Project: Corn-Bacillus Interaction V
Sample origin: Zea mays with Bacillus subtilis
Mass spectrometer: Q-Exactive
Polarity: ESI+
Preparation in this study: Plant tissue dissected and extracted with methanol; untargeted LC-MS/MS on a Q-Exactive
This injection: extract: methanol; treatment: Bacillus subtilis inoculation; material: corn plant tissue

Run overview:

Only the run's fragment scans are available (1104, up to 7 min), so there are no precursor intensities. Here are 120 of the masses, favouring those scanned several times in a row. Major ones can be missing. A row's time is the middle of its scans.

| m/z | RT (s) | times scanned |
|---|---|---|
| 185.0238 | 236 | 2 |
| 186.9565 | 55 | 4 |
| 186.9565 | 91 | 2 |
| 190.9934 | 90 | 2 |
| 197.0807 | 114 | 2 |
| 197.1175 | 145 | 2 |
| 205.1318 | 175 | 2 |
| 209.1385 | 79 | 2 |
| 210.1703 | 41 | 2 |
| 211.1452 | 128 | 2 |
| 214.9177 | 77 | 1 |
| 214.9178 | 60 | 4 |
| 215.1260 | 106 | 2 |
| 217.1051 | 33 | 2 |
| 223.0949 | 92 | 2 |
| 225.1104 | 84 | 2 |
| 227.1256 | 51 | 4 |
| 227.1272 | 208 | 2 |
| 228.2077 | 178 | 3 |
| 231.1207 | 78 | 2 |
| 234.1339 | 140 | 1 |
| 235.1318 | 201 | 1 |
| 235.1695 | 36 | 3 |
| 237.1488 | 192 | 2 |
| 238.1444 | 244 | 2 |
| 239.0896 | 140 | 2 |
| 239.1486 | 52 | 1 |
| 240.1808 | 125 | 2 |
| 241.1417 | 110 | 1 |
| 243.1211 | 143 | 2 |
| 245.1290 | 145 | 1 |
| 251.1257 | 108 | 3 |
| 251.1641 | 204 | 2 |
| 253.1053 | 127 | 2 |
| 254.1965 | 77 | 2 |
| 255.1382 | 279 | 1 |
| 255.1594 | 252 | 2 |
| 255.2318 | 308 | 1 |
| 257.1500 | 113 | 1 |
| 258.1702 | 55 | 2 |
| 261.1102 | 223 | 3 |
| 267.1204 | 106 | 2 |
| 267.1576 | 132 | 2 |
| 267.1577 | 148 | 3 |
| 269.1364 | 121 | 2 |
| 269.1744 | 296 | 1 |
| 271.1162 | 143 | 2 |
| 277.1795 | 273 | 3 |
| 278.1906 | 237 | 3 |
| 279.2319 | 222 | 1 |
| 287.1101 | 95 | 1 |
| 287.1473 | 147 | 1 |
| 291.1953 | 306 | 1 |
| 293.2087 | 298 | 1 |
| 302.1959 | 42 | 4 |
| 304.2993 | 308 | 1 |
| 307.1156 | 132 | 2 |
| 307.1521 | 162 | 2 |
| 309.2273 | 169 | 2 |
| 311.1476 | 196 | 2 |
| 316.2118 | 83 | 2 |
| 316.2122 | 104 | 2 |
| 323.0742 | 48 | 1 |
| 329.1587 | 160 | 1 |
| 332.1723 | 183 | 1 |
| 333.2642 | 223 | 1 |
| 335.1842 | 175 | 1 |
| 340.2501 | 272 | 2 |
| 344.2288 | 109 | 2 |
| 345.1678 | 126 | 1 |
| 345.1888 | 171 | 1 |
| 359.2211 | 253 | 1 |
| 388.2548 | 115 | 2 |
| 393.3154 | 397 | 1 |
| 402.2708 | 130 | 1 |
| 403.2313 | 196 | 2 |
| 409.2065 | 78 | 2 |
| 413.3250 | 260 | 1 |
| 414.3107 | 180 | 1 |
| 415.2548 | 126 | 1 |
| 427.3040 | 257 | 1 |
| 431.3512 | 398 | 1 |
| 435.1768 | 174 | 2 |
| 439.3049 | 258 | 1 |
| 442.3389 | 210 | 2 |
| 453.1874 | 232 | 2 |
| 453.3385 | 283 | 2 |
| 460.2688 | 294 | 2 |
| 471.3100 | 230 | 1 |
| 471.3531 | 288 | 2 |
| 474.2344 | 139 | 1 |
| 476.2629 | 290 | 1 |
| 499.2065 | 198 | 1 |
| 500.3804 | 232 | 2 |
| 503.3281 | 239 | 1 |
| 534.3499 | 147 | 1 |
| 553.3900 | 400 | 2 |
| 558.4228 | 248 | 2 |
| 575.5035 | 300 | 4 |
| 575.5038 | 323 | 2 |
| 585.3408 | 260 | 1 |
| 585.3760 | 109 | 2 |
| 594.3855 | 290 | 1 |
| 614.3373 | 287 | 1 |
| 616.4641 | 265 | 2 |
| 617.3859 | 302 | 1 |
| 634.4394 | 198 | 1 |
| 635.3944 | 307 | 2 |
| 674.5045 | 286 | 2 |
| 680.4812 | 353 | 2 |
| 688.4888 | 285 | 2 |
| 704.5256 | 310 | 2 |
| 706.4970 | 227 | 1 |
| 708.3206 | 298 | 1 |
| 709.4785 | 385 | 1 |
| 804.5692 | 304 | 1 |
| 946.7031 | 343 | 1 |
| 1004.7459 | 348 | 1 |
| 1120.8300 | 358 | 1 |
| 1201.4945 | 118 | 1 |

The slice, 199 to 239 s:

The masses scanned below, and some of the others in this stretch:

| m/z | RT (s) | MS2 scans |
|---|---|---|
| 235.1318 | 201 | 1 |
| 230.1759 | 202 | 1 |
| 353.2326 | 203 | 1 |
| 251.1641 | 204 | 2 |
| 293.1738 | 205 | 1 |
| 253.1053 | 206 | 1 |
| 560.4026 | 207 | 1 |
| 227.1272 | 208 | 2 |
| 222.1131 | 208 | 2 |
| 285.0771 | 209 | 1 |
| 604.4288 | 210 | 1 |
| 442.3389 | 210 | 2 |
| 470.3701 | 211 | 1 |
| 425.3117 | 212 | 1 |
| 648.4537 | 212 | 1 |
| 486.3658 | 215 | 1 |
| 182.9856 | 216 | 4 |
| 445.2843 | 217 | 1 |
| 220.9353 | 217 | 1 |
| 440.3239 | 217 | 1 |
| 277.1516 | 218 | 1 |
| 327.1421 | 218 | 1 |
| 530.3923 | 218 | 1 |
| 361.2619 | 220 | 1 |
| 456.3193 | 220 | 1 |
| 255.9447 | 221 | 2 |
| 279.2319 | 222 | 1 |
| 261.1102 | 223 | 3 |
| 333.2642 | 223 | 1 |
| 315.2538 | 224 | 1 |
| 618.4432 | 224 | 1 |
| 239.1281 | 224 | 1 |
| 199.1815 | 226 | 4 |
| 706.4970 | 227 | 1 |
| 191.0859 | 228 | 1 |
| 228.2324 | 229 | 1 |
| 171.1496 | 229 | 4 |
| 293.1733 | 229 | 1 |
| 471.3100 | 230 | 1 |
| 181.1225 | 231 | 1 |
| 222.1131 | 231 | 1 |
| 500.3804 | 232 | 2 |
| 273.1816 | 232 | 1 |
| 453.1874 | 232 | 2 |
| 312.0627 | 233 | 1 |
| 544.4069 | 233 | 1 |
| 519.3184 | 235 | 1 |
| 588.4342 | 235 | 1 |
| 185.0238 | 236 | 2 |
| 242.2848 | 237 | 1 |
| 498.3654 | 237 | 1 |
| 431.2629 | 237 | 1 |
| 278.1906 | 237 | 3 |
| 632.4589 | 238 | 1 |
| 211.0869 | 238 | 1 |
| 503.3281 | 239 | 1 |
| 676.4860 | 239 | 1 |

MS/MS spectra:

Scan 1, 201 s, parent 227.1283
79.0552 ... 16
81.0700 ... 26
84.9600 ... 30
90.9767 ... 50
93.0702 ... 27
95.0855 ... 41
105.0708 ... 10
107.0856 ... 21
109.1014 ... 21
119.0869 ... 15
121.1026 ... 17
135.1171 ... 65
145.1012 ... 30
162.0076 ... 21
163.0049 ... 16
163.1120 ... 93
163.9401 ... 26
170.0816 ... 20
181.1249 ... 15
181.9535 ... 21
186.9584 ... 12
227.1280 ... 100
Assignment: C12H19O4+; most likely C12H18O4 as [M+H]+. No structure assigned.
Peak assignments: 227.1280 = C12H19O4+ precursor | 163.1120 = C11H15O+ | 145.1012 = C11H13+ | 135.1171 = C10H15+ | 109.1014 = C8H13+ | 107.0856 = C8H11+ | 105.0708 = C8H9+ | 95.0855 = C7H11+ | 93.0702 = C7H9+ | 81.0700 = C6H9+ | 79.0552 = C6H7+

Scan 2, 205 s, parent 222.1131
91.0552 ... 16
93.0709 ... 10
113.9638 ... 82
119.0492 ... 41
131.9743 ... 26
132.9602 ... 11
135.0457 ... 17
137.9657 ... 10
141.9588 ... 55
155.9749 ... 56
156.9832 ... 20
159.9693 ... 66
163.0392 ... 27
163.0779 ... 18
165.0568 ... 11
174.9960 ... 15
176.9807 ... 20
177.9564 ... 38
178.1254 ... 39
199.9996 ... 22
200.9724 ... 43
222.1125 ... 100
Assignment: The ion is C12H16NO3+. This scan alone may not settle the call. Much of the strong signal is not assigned to this ion.

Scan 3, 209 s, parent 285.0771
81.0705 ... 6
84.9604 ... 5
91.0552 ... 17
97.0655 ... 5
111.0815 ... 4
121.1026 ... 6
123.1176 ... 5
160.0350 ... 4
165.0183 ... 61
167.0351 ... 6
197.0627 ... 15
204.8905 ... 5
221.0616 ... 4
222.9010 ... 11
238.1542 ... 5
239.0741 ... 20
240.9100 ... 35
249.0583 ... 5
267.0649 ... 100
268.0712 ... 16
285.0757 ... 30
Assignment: The ion is C16H13O5+.
Peak assignments: 285.0757 = C16H13O5+ precursor | 267.0649 = C16H11O4+ | 167.0351 = C8H7O4+ | 165.0183 = C8H5O4+ | 91.0552 = C7H7+

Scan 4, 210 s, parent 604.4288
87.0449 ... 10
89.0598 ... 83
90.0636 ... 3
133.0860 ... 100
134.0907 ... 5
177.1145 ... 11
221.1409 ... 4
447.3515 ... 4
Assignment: C28H62NO12+; most likely C28H58O12 as [M+NH4]+. No structure assigned. Class: Organooxygen compounds.
Chance of each structure for C28H58O12 [M+NH4]+: 9% CC(CO)OCC(C)OCC(C)OCC(C)OCC(C)OCC(C)OCCOCCOCCOCCOCCO (in silico) | 4% CC(O)COC(C)COC(C)COC(C)COC(C)COC(C)COCCOCCOCCOCCOCCO (in silico) | 87% something else
Peak assignments: 177.1145 = C11H15NO+• | 133.0860 = C6H13O3+ | 89.0598 = C4H9O2+ | 87.0449 = C4H7O2+

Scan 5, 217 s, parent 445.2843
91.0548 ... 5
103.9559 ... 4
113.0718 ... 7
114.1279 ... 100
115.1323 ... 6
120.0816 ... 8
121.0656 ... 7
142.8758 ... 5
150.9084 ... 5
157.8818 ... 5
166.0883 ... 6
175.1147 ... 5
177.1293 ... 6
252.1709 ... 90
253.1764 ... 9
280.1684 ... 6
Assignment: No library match. Formula: undetermined. Low-mass fragments fit 121.0656 C8H9O+, 120.0816 C8H10N+, 114.1279 C7H16N+, 113.0718 C5H9N2O+.

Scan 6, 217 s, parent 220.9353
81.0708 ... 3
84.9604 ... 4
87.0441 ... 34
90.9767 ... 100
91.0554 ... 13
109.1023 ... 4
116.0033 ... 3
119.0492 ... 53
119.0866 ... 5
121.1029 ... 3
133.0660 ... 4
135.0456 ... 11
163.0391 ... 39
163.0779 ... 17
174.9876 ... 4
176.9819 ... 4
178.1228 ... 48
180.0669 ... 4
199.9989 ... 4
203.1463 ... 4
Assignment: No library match. Formula: undetermined.

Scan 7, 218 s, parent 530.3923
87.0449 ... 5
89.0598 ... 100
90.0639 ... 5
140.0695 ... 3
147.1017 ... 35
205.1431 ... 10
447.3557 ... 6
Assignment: C25H56NO10+; most likely C25H52O10 as [M+NH4]+. No structure assigned.
Chance of each structure for C25H52O10 [M+NH4]+: 8% CC(CO)OCC(C)OCC(C)OCC(C)OCC(C)OCC(C)OCC(C)OCCOCCO (in silico) | 3% COCC(O)COC(C)COC(C)COC(C)COC(C)COC(C)COC(C)COC(C)CO | 89% something else
Peak assignments: 205.1431 = C10H21O4+ | 147.1017 = C7H15O3+ | 89.0598 = C4H9O2+ | 87.0449 = C4H7O2+

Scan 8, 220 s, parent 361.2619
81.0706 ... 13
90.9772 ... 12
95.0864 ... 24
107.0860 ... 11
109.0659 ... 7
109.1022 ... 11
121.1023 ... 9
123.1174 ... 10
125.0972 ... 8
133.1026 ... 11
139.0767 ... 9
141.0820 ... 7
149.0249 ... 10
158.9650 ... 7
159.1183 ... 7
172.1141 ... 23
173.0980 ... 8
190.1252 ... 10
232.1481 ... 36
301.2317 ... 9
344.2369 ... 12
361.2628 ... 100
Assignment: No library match. Formula: undetermined. Low-mass fragments fit 125.0972 C8H13O+, 123.1174 C9H15+, 121.1023 C9H13+, 109.1022 C8H13+, 109.0659 C7H9O+, 107.0860 C8H11+, 95.0864 C7H11+, 81.0706 C6H9+.

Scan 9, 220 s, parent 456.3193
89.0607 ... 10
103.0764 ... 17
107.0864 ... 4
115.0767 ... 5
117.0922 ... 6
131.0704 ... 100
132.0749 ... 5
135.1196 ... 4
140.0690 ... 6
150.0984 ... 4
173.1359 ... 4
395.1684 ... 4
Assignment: C21H46NO9+; most likely C21H42O9 as [M+NH4]+. No structure assigned.
Chance of each structure for C21H42O9 [M+NH4]+: 19% CC(O)COC(C)COC(C)COC(C)COC(C)COC(C)COC(C)C(=O)O (in silico) | 8% CC(O)COC(C)COC(C)COC(C)COC(C)COC(C)COCCC(=O)O | 73% something else
Peak assignments: 131.0704 = C6H11O3+ | 107.0864 = C8H11+ | 103.0764 = C5H11O2+ | 89.0607 = C4H9O2+

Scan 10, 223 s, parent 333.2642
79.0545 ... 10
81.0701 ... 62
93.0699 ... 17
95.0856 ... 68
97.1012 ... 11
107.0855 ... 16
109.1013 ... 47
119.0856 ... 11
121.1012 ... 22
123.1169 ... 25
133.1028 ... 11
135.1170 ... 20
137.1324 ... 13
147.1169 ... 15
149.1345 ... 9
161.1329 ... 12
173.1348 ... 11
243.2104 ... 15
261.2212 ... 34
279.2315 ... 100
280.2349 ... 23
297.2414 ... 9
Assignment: C18H37O5+; most likely C18H36O5 as [M+H]+. No structure assigned.
Peak assignments: 297.2414 = C18H33O3+ | 279.2315 = C18H31O2+ | 261.2212 = C18H29O+ | 243.2104 = C18H27+ | 161.1329 = C12H17+ | 147.1169 = C11H15+ | 137.1324 = C10H17+ | 135.1170 = C10H15+ | 123.1169 = C9H15+ | 121.1012 = C9H13+ | 119.0856 = C9H11+ | 109.1013 = C8H13+ | 107.0855 = C8H11+ | 97.1012 = C7H13+ | 95.0856 = C7H11+ | 93.0699 = C7H9+ | 81.0701 = C6H9+ | 79.0545 = C6H7+

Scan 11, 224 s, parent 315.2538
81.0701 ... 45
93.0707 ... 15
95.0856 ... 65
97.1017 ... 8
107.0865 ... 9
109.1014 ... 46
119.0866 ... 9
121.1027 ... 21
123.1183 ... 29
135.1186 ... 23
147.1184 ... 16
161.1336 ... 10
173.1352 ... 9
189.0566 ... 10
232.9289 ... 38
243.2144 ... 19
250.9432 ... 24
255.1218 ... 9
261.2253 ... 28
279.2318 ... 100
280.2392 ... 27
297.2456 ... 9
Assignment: Elutes with scan 10, and the two masses fit one molecule, C18H36O5, as [M+H]+ there and [M+H-H2O]+ here. That would make the ion C18H35O4+.
Peak assignments: 279.2318 = C18H31O2+ | 161.1336 = C12H17+ | 119.0866 = C9H11+ | 109.1014 = C8H13+ | 107.0865 = C8H11+ | 97.1017 = C7H13+ | 95.0856 = C7H11+ | 93.0707 = C7H9+ | 81.0701 = C6H9+

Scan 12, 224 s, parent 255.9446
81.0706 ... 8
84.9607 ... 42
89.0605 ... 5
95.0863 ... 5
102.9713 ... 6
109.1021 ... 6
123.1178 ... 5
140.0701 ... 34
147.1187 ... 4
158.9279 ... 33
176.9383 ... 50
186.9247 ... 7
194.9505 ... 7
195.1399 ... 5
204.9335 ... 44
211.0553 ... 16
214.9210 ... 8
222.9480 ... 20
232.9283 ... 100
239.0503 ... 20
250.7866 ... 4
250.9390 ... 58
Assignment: Likely inorganic or metal-containing ion.

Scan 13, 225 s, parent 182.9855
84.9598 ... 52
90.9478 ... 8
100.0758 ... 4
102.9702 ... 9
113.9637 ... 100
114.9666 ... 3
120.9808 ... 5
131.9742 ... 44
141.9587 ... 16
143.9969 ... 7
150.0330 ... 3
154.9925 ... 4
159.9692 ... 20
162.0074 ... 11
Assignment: Likely inorganic or metal-containing ion.

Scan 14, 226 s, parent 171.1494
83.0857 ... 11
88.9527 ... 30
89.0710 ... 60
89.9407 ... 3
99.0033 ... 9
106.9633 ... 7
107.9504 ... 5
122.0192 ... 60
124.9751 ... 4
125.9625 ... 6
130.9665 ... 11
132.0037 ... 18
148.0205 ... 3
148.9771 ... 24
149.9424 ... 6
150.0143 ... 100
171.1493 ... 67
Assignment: Best ion formula, uncertain: C9H19N2O+. This spectrum alone may not be enough to confirm it. Much of the strong signal is not assigned to this ion.

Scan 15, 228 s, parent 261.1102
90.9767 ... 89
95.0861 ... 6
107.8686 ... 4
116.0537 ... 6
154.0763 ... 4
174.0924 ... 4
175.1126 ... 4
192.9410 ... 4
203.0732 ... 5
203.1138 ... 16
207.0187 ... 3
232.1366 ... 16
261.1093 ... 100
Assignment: Best ion formula, uncertain: C13H18NaO4+. This scan alone may not settle the call.

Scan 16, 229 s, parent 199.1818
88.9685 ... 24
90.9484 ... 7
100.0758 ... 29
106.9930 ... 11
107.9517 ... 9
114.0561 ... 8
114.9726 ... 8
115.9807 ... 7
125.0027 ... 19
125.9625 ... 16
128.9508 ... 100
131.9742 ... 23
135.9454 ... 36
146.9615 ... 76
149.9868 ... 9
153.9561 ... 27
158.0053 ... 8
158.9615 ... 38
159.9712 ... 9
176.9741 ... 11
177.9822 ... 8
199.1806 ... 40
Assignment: Best ion formula, uncertain: C11H23N2O+. This spectrum alone may not be enough to confirm it. Much of the strong signal is not assigned to this ion.

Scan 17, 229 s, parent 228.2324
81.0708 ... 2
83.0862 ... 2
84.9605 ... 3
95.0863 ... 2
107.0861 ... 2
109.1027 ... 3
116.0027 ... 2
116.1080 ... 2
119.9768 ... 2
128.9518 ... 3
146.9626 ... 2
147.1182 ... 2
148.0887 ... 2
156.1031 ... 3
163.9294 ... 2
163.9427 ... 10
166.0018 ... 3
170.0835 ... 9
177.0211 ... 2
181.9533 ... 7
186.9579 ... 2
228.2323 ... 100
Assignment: Likely inorganic or metal-containing ion.

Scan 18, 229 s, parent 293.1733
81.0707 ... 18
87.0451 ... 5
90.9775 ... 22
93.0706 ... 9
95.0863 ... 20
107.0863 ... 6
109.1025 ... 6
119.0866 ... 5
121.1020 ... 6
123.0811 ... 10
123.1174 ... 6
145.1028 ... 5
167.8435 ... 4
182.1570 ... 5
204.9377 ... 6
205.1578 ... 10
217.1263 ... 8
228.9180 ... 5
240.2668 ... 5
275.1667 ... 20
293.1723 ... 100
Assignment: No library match. Formula: undetermined. Low-mass fragments fit 123.1174 C9H15+, 123.0811 C8H11O+, 121.1020 C9H13+, 107.0863 C8H11+, 95.0863 C7H11+, 93.0706 C7H9+, 87.0451 C4H7O2+, 81.0707 C6H9+.

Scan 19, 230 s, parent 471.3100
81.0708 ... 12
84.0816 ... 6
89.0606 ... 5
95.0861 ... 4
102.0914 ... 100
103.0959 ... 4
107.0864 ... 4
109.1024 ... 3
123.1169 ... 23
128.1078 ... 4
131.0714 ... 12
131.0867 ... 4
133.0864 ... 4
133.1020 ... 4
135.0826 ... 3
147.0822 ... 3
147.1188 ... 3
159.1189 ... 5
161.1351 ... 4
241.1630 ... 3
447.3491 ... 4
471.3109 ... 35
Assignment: Best ion formula, uncertain: C24H43N2O7+. This scan alone may not settle the call.
Peak assignments: 471.3109 = C24H43N2O7+ precursor | 131.0867 = C10H11+ | 131.0714 = C6H11O3+ | 128.1078 = C7H14NO+ | 123.1169 = C9H15+ | 107.0864 = C8H11+ | 102.0914 = C5H12NO+ | 95.0861 = C7H11+ | 84.0816 = C5H10N+ | 81.0708 = C6H9+

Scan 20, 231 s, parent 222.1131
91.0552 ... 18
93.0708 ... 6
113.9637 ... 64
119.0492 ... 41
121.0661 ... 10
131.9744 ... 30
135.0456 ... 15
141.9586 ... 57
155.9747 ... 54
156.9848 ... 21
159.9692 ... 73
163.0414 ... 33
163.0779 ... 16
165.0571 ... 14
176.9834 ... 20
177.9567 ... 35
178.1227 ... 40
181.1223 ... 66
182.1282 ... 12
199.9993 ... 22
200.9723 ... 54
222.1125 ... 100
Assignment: Best ion formula, uncertain: C12H16NO3+. This scan alone may not settle the call. Much of the strong signal is not assigned to this ion.

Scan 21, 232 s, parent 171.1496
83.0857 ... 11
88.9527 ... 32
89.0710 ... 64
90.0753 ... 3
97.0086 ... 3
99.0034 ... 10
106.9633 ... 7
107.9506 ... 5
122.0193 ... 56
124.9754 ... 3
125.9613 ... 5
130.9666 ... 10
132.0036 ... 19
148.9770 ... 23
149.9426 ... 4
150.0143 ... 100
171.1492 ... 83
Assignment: Best ion formula, uncertain: C9H19N2O+. This spectrum alone may not be enough to confirm it. Much of the strong signal is not assigned to this ion.

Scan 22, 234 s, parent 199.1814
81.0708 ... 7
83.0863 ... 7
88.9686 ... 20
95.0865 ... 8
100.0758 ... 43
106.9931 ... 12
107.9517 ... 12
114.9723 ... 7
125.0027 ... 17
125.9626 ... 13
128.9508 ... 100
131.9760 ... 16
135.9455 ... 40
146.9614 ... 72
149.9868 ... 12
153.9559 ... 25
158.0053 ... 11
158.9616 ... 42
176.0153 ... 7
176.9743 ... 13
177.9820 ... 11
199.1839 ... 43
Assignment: Best ion formula, uncertain: C11H23N2O+. Another ion of the same compound would help confirm this. Much of the strong signal is not assigned to this ion.

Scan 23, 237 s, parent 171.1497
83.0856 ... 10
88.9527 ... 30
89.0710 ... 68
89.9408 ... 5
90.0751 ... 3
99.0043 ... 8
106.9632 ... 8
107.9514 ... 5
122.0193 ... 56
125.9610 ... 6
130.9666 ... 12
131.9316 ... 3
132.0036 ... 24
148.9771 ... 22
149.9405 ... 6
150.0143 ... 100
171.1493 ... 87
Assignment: Best ion formula, uncertain: C9H19N2O+. This spectrum alone may not be enough to confirm it. Much of the strong signal is not assigned to this ion.

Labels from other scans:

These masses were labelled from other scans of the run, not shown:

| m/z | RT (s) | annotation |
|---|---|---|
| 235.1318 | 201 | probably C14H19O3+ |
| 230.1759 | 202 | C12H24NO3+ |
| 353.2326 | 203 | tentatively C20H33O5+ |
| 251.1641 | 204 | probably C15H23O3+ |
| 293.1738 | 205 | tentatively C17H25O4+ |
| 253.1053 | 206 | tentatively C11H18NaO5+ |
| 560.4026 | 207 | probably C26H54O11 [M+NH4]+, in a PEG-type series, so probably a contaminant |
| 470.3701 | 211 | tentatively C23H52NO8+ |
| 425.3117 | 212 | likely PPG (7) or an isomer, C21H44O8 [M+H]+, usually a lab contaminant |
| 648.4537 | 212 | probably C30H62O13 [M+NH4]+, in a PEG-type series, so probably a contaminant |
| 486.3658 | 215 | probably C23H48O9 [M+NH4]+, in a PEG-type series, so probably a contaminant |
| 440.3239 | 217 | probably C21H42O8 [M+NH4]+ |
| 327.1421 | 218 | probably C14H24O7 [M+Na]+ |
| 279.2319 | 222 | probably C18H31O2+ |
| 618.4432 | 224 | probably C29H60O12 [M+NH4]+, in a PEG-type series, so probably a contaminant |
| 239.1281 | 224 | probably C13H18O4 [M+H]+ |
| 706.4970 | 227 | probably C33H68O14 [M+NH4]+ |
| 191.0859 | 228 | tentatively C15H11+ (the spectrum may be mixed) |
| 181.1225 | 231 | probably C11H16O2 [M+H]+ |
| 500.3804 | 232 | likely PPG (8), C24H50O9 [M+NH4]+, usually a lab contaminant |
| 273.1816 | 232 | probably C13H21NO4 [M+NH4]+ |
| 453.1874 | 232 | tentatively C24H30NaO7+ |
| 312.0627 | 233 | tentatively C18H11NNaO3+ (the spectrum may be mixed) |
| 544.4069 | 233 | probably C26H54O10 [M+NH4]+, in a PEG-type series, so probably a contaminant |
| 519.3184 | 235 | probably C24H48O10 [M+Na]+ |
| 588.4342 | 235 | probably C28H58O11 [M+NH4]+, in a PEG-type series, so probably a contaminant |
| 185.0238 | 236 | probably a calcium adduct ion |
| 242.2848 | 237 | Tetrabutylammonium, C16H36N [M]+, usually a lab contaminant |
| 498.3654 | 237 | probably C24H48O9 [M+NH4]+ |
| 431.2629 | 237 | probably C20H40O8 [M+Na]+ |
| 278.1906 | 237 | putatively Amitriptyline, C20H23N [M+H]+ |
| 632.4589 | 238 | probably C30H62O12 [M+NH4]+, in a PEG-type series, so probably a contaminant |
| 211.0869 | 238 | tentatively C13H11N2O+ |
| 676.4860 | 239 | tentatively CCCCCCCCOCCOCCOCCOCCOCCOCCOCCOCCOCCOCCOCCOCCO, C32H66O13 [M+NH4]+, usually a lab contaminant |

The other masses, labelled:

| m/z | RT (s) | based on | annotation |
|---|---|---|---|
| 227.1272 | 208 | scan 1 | probably C12H18O4 [M+H]+ |
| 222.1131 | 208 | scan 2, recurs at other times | probably C12H16NO3+ (the spectrum may be mixed) (perhaps background, or a peak's tail) |
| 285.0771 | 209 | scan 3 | C16H13O5+ |
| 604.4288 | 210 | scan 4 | probably C28H58O12 [M+NH4]+, in a PEG-type series, so probably a contaminant |
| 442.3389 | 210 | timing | probably [M+NH4]+ of the molecule that gives 425.3117 (likely PPG (7) or an isomer), usually a lab contaminant |
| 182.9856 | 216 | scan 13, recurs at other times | probably an inorganic or metal-containing ion (perhaps background, or a peak's tail) |
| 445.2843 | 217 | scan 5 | unassigned |
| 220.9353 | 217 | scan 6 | unassigned |
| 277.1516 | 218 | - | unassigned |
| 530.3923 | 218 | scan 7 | probably C25H52O10 [M+NH4]+, in a PEG-type series, so probably a contaminant |
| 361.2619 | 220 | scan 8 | unassigned |
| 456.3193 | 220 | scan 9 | probably C21H42O9 [M+NH4]+ |
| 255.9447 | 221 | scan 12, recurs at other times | probably an inorganic or metal-containing ion (perhaps background, or a peak's tail) |
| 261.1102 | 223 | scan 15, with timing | probably [M+Na]+ of the molecule that gives 239.1281 (C13H18O4) |
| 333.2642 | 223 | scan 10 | probably C18H36O5 [M+H]+ |
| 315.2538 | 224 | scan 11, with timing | probably [M+H-H2O]+ of the molecule that gives 333.2642 (C18H36O5) |
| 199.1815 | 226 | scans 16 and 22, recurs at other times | tentatively C11H23N2O+ (the spectrum may be mixed) (perhaps background, or a peak's tail) |
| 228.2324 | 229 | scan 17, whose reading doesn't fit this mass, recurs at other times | unassigned (perhaps background, or a peak's tail) |
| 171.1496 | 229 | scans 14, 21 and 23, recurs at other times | tentatively C9H19N2O+ (the spectrum may be mixed) (perhaps background, or a peak's tail) |
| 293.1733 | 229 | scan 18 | unassigned |
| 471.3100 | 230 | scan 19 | tentatively C24H43N2O7+ |
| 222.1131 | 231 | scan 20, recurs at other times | tentatively C12H16NO3+ (the spectrum may be mixed) (perhaps background, or a peak's tail) |
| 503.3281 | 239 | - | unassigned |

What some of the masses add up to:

- At 212 s, 2 masses probably come from one molecule, likely PPG (7) or an isomer (C21H44O8), usually a lab contaminant: 425.3117 [M+H]+ and 442.3389 [M+NH4]+.
- At 223 s, 2 masses probably come from one molecule, C18H36O5: 333.2642 [M+H]+ and 315.2538 [M+H-H2O]+.
- At 224 s, 2 masses probably come from one molecule, C13H18O4: 239.1281 [M+H]+ and 261.1102 [M+Na]+.